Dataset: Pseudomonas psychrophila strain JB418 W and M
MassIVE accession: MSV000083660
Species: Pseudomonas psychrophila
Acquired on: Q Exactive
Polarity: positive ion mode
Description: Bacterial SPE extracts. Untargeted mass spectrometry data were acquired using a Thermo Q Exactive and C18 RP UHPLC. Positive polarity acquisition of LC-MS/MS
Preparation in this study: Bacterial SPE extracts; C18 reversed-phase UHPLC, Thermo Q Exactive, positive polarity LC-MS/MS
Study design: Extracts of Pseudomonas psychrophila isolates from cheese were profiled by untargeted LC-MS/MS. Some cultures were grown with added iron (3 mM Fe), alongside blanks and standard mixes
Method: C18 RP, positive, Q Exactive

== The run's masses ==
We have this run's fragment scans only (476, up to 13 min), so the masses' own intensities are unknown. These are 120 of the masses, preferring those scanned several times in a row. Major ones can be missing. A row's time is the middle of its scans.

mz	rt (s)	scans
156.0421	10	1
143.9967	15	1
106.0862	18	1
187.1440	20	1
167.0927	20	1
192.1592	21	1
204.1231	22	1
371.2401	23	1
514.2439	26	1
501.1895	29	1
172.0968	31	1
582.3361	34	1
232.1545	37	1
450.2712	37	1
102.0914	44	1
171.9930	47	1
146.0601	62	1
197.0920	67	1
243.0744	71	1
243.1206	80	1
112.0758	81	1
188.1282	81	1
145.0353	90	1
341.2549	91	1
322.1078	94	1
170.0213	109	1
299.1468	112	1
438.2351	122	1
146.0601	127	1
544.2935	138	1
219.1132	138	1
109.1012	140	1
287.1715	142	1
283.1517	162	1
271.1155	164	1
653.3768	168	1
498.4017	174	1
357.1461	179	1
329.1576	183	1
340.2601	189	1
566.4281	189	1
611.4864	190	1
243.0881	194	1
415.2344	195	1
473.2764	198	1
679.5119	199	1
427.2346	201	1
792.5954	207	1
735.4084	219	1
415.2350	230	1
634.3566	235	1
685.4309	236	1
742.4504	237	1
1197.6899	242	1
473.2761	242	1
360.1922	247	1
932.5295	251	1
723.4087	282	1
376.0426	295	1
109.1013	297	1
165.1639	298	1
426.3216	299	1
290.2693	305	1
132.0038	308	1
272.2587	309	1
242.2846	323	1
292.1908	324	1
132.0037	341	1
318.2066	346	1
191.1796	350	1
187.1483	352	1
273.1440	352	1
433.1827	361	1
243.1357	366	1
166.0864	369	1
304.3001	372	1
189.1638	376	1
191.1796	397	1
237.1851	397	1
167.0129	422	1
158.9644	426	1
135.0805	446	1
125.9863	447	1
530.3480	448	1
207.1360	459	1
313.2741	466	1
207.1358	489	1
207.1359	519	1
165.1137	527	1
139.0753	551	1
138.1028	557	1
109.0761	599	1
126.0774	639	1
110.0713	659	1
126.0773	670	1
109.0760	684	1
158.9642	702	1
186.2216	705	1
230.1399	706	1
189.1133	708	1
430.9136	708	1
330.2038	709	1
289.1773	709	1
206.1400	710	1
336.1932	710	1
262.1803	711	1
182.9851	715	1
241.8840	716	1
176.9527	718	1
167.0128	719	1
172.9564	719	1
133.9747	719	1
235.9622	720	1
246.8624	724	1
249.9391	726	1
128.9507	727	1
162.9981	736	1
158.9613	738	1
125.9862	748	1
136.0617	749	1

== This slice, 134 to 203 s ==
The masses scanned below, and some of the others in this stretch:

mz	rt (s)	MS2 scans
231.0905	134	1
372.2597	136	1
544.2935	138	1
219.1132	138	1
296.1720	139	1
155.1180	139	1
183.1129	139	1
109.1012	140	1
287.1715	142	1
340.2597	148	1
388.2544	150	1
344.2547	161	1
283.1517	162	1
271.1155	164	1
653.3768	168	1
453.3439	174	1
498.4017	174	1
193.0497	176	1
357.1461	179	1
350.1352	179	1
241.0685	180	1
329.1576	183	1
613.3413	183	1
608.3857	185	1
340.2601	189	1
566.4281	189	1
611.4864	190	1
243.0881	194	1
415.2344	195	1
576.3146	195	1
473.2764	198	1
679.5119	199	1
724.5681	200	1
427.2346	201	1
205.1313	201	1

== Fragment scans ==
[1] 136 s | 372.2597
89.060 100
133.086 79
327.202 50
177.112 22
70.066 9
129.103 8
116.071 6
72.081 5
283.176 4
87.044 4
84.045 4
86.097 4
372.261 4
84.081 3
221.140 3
Ion C16H38NO8+, likely [M+NH4]+ of C16H34O8; structure open. Confidence 0.86. Likely class: Organooxygen compounds.
Assigned peaks:
  89.060: C4H9O2+
  133.086: C6H13O3+
  177.112: C8H17O4+
  327.202: C14H31O8+
  372.261: C16H38NO8+ (precursor)

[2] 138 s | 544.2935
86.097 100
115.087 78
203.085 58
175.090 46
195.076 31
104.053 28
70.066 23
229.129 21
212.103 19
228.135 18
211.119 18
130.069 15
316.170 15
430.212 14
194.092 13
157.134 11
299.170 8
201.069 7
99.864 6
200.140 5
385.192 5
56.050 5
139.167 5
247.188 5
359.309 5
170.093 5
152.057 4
Small ions: 157.134 C8H17N2O+, 115.087 C5H11N2O+, 86.097 C5H12N+, 70.066 C4H8N+, 56.050 C3H6N+. Commonly read as 86.097 (leucine or isoleucine immonium), 70.066 (proline immonium), though other structures fit. No confident formula. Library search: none.

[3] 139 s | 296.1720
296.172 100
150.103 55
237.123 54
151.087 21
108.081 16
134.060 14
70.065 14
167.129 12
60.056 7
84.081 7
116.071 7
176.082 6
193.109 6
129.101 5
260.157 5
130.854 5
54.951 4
Mass differences fit C5H7NO3 to 167.129. Formula candidates: C13H22N5O3+ 0.72. The first would be C13H21N5O3 as [M+H]+. Assuming C13H22N5O3+: assigned ions: 237.123 C12H17N2O3+, 193.109 C9H13N4O+, 176.082 C9H10N3O+, 167.129 C8H15N4+, 151.087 C8H11N2O+, 150.103 C8H12N3+, 134.060 C8H8NO+, 116.071 C5H10NO2+, 108.081 C7H10N+, 84.081 C5H10N+, 70.065 C4H8N+. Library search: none.

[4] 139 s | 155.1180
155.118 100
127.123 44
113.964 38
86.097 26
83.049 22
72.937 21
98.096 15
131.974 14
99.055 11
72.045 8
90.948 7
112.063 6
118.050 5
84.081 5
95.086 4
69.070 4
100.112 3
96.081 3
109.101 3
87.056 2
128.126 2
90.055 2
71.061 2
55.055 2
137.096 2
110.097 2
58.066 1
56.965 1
Ion C8H15N2O+, likely [M+H]+ of C8H14N2O; structure open. Confidence 0.72.
Assigned peaks:
  69.070: C5H9+
  72.045: C3H6NO+
  83.049: C5H7O+
  84.081: C5H10N+
  86.097: C5H12N+
  87.056: C3H7N2O+
  95.086: C7H11+
  96.081: C6H10N+
  98.096: C6H12N+
  99.055: C4H7N2O+
  100.112: C6H14N+
  127.123: C7H15N2+
  155.118: C8H15N2O+ (precursor)

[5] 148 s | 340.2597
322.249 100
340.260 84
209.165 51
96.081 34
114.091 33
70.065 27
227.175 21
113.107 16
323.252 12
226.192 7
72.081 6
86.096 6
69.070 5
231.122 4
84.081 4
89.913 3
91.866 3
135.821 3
Tentatively O=C1CCCCCNC(=O)CCCCCNC(=O)CCCCCN1 or a related isomer (C18H33N3O3, [M+H]+). Confidence 0.52.
Assigned peaks:
  69.070: C5H9+
  70.065: C4H8N+
  72.081: C4H10N+
  86.096: C5H12N+
  96.081: C6H10N+
  113.107: C6H13N2+
  114.091: C6H12NO+
  209.165: C12H21N2O+
  226.192: C12H24N3O+
  227.175: C12H23N2O2+
  322.249: C18H32N3O2+
  340.260: C18H34N3O3+ (precursor)
Chance of each structure for C18H33N3O3 [M+H]+:
  O=C1CCCCCNC(=O)CCCCCNC(=O)CCCCCN1: 0.43
  not listed: 0.57

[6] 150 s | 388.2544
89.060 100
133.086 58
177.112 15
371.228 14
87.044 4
Likely Octaethylene glycol, OCCOCCOCCOCCOCCOCCOCCOCCO (C16H34O9, [M+NH4]+). Confidence 0.90.
Assigned peaks:
  89.060: C4H9O2+ from *CCOCCO
  133.086: C6H13O3+ from *CCOCCOCCO
  177.112: C8H17O4+ from *CCOCCOCCOCCO
  371.228: C16H35O9+
Chance of each structure for C16H34O9 [M+NH4]+:
  Octaethylene glycol, OCCOCCOCCOCCOCCOCCOCCOCCO: 0.90
  not listed: 0.10

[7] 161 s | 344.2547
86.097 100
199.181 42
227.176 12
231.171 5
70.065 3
Ion C17H34N3O4+, likely [M+H]+ of C17H33N3O4; structure open. Confidence 1.00.
Assigned peaks:
  86.097: C5H12N+
  199.181: C11H23N2O+
  227.176: C12H23N2O2+
  231.171: C11H23N2O3+
Chance of each structure for C17H33N3O4 [M+H]+:
  Ile-Ile-Val, CCC(C)C(N)C(=O)NC(C(=O)NC(C(=O)O)C(C)C)C(C)CC: 0.18
  Leu-Ile-Val, CCC(C)C(NC(=O)C(N)CC(C)C)C(=O)NC(C(=O)O)C(C)C: 0.07
  Ile-Leu-Val, CCC(C)C(N)C(=O)NC(CC(C)C)C(=O)NC(C(=O)O)C(C)C: 0.07
  Leu-Leu-Val, CC(C)CC(N)C(=O)NC(CC(C)C)C(=O)NC(C(=O)O)C(C)C: 0.05
  not listed: 0.63

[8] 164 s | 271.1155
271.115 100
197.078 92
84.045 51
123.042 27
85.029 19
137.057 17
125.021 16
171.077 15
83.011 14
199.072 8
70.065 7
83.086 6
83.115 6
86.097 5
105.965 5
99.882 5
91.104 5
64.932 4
Best ion formula, uncertain: C11H20NaO6+. The call may need more than this one scan. Confidence 0.61.
Assigned peaks:
  83.011: C2H4NaO2+
  83.086: C6H11+
  85.029: C4H5O2+
  123.042: C5H8NaO2+
  125.021: C4H6NaO3+
  137.057: C6H10NaO2+
  197.078: C8H14NaO4+
  271.115: C11H20NaO6+ (precursor)

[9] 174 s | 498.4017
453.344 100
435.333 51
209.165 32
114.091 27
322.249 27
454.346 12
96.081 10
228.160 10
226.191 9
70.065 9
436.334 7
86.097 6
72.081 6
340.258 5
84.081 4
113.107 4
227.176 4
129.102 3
Mass differences fit C2H7N to 453.344. Small ions: 114.091 C6H12NO+, 96.081 C6H10N+, 86.097 C5H12N+, 72.081 C4H10N+, 70.065 C4H8N+. No confident formula. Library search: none.

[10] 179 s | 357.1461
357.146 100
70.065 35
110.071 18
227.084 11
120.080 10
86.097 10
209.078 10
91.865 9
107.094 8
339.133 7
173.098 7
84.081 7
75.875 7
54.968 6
Best ion formula, uncertain: C20H17N6O+.

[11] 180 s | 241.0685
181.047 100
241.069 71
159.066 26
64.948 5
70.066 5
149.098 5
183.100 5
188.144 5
Likely triacetin, CC(=O)OCC(COC(C)=O)OC(C)=O (C9H14O6, [M+Na]+). Confidence 0.89.
Assigned peaks:
  159.066: C7H11O4+
  181.047: C7H10NaO4+
  241.069: C9H14NaO6+ (precursor)
Chance of each structure for C9H14O6 [M+Na]+:
  triacetin, CC(=O)OCC(COC(C)=O)OC(C)=O: 0.89
  not listed: 0.11

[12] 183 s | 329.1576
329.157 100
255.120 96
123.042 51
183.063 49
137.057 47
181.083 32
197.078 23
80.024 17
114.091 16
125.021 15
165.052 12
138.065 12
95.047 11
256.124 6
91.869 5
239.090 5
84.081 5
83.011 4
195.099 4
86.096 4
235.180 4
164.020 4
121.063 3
Ion C14H26NaO7+, likely [M+Na]+ of C14H26O7; structure open. Confidence 0.82.
Assigned peaks:
  83.011: C2H4NaO2+
  95.047: C4H8NaO+
  123.042: C5H8NaO2+
  125.021: C4H6NaO3+
  137.057: C6H10NaO2+
  165.052: C7H10NaO3+
  181.083: C8H14NaO3+
  183.063: C7H12NaO4+
  195.099: C9H16NaO3+
  197.078: C8H14NaO4+
  239.090: C10H16NaO5+
  255.120: C11H20NaO5+
  329.157: C14H26NaO7+ (precursor)

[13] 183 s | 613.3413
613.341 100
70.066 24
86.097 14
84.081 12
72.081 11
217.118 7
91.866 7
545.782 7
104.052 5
Best ion formula, uncertain: C33H49N4O5S+. A better scan would help confirm this. Confidence 0.69.
Assigned peaks:
  70.066: C4H8N+
  72.081: C4H10N+
  84.081: C5H10N+
  86.097: C5H12N+
  104.052: C4H10NS+
  217.118: C9H17N2O4+
  613.341: C33H49N4O5S+ (precursor)

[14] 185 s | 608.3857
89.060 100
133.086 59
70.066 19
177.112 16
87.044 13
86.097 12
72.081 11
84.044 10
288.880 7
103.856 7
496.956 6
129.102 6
Likely HO-PEG13-OH, OCCOCCOCCOCCOCCOCCOCCOCCOCCOCCOCCOCCOCCO (C26H54O14, [M+NH4]+). Confidence 0.84. Likely class: Organooxygen compounds.
Assigned peaks:
  87.044: C4H7O2+
  89.060: C4H9O2+ from *CCOCCO
  133.086: C6H13O3+ from *CCOCCOCCO
  177.112: C8H17O4+ from *CCOCCOCCOCCO
Chance of each structure for C26H54O14 [M+NH4]+:
  HO-PEG13-OH, OCCOCCOCCOCCOCCOCCOCCOCCOCCOCCOCCOCCOCCO: 0.84
  not listed: 0.16

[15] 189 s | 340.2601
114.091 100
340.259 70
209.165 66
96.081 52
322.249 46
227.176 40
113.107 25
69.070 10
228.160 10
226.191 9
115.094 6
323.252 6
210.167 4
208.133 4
Tentatively O=C1CCCCCNC(=O)CCCCCNC(=O)CCCCCN1 or a related isomer (C18H33N3O3, [M+H]+). Confidence 0.52.
Assigned peaks:
  69.070: C5H9+
  96.081: C6H10N+
  113.107: C6H13N2+
  114.091: C6H12NO+
  209.165: C12H21N2O+
  226.191: C12H24N3O+
  227.176: C12H23N2O2+
  228.160: C12H22NO3+
  322.249: C18H32N3O2+
  340.259: C18H34N3O3+ (precursor)
Chance of each structure for C18H33N3O3 [M+H]+:
  O=C1CCCCCNC(=O)CCCCCNC(=O)CCCCCN1: 0.45
  not listed: 0.55

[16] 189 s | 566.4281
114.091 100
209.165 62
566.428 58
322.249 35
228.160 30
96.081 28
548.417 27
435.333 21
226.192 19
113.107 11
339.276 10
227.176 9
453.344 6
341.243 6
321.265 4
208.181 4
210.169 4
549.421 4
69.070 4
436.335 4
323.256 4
[M+H]+ of C30H55N5O5; best candidate, uncertain: O=C1CCCCCNC(=O)CCCCCNC(=O)CCCCCNC(=O)CCCCCNC(=O)CCCCCN1. Confidence 0.58.
Assigned peaks:
  69.070: C5H9+
  96.081: C6H10N+
  113.107: C6H13N2+
  114.091: C6H12NO+
  208.181: C12H22N3+
  209.165: C12H21N2O+
  226.192: C12H24N3O+
  227.176: C12H23N2O2+
  228.160: C12H22NO3+
  321.265: C18H33N4O+
  322.249: C18H32N3O2+
  339.276: C18H35N4O2+
  341.243: C18H33N2O4+
  435.333: C24H43N4O3+
  453.344: C24H45N4O4+
  548.417: C30H54N5O4+
  566.428: C30H56N5O5+ (precursor)
Chance of each structure for C30H55N5O5 [M+H]+:
  O=C1CCCCCNC(=O)CCCCCNC(=O)CCCCCNC(=O)CCCCCNC(=O)CCCCCN1: 0.58
  not listed: 0.42

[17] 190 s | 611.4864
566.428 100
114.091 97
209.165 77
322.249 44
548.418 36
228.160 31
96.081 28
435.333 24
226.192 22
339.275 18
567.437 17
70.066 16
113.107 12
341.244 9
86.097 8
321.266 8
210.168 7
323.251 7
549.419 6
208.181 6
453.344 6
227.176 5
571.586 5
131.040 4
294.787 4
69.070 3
Mass differences fit C2H7N to 566.428. Small ions: 114.091 C6H12NO+, 113.107 C6H13N2+, 96.081 C6H10N+, 86.097 C5H12N+, 70.066 C4H8N+. Commonly read as 70.066 (proline immonium), though other structures fit. Formula candidates: C32H63N6O5+ 0.18. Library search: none.

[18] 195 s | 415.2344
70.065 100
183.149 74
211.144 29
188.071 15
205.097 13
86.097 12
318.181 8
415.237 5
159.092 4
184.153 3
Ion C22H31N4O4+, likely [M+H]+ of C22H30N4O4; structure open. Confidence 1.00.
Assigned peaks:
  70.065: C4H8N+
  86.097: C5H12N+
  159.092: C10H11N2+
  183.149: C10H19N2O+
  188.071: C11H10NO2+
  205.097: C11H13N2O2+
  211.144: C11H19N2O2+
  318.181: C17H24N3O3+
  415.237: C22H31N4O4+ (precursor)
Chance of each structure for C22H30N4O4 [M+H]+:
  CC(C)CC(NC(=O)C1CCCN1)C(=O)NC(Cc1c[nH]c2ccccc12)C(=O)O: 0.23
  CCC(C)C(NC(=O)C1CCCN1)C(=O)NC(Cc1c[nH]c2ccccc12)C(=O)O: 0.10
  not listed: 0.67

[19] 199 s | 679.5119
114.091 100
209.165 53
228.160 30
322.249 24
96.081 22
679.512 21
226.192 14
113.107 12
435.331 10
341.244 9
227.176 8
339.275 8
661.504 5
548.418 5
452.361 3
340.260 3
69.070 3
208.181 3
[M+H]+ of C36H66N6O6; best candidate, uncertain: O=C1CCCCCNC(=O)CCCCCNC(=O)CCCCCNC(=O)CCCCCNC(=O)CCCCCNC(=O)CCCCCN1. A better scan would help confirm this. Confidence 0.69.
Assigned peaks:
  96.081: C6H10N+
  113.107: C6H13N2+
  114.091: C6H12NO+
  209.165: C12H21N2O+
  226.192: C12H24N3O+
  227.176: C12H23N2O2+
  228.160: C12H22NO3+
  322.249: C18H32N3O2+
  339.275: C18H35N4O2+
  548.418: C30H54N5O4+
  679.512: C36H67N6O6+ (precursor)
Chance of each structure for C36H66N6O6 [M+H]+:
  O=C1CCCCCNC(=O)CCCCCNC(=O)CCCCCNC(=O)CCCCCNC(=O)CCCCCNC(=O)CCCCCN1: 0.69
  not listed: 0.31

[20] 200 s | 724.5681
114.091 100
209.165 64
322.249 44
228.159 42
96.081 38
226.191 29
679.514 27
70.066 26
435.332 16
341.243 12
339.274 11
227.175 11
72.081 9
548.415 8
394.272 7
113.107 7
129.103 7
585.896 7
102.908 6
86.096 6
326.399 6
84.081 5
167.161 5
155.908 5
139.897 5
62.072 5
Small ions: 129.103 C6H13N2O+, 114.091 C6H12NO+, 113.107 C6H13N2+, 96.081 C6H10N+, 86.096 C5H12N+, 84.081 C5H10N+, 72.081 C4H10N+, 70.066 C4H8N+. Commonly read as 70.066 (proline immonium), though other structures fit. No confident formula. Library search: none.

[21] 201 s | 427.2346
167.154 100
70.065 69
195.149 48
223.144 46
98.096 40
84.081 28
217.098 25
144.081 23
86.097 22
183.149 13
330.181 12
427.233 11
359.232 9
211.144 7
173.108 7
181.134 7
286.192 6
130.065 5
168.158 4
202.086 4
Ion C23H31N4O4+, likely [M+H]+ of C23H30N4O4; structure open. Confidence 0.72.
Assigned peaks:
  70.065: C4H8N+
  84.081: C5H10N+
  86.097: C5H12N+
  98.096: C6H12N+
  130.065: C9H8N+
  144.081: C10H10N+
  167.154: C10H19N2+
  173.108: C11H13N2+
  181.134: C10H17N2O+
  183.149: C10H19N2O+
  195.149: C11H19N2O+
  211.144: C11H19N2O2+
  217.098: C12H13N2O2+
  223.144: C12H19N2O2+
  286.192: C17H24N3O+
  330.181: C18H24N3O3+
  359.232: C21H31N2O3+
  427.233: C23H31N4O4+ (precursor)

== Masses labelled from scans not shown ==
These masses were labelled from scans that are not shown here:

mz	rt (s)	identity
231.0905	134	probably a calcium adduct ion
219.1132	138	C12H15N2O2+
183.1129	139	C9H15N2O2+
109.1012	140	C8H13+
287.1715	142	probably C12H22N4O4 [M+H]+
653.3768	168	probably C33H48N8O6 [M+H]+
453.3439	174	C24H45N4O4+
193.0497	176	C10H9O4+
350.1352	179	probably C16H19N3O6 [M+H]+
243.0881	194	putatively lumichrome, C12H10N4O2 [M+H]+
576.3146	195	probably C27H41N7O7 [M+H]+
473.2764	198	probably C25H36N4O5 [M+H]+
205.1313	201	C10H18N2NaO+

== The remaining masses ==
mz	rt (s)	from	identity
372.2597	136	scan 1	probably C16H34O8 [M+NH4]+
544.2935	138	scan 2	unlabelled
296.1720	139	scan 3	unlabelled
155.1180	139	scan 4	probably C8H14N2O [M+H]+
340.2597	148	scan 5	tentatively O=C1CCCCCNC(=O)CCCCCNC(=O)CCCCCN1 or an isomer, C18H33N3O3 [M+H]+, usually a lab contaminant
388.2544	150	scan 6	likely Octaethylene glycol, C16H34O9 [M+NH4]+, usually a lab contaminant
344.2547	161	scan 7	probably C17H33N3O4 [M+H]+
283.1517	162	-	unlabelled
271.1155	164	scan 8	tentatively C11H20NaO6+
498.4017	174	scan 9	unlabelled
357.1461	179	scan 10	tentatively C20H17N6O+
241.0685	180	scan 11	likely triacetin, C9H14O6 [M+Na]+
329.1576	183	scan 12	probably C14H26O7 [M+Na]+
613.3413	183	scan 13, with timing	tentatively C33H49N4O5S+, though it may just be [M+Na]+ of the molecule that gives 608.3857 (likely HO-PEG13-OH), usually a lab contaminant
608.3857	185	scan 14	likely HO-PEG13-OH, C26H54O14 [M+NH4]+, usually a lab contaminant
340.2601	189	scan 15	tentatively O=C1CCCCCNC(=O)CCCCCNC(=O)CCCCCN1 or an isomer, C18H33N3O3 [M+H]+, usually a lab contaminant
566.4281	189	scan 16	tentatively O=C1CCCCCNC(=O)CCCCCNC(=O)CCCCCNC(=O)CCCCCNC(=O)CCCCCN1, C30H55N5O5 [M+H]+, usually a lab contaminant
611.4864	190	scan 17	unlabelled
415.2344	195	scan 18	probably C22H30N4O4 [M+H]+
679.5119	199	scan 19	tentatively O=C1CCCCCNC(=O)CCCCCNC(=O)CCCCCNC(=O)CCCCCNC(=O)CCCCCNC(=O)CCCCCN1, C36H66N6O6 [M+H]+, usually a lab contaminant
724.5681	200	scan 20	unlabelled
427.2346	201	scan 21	probably C23H30N4O4 [M+H]+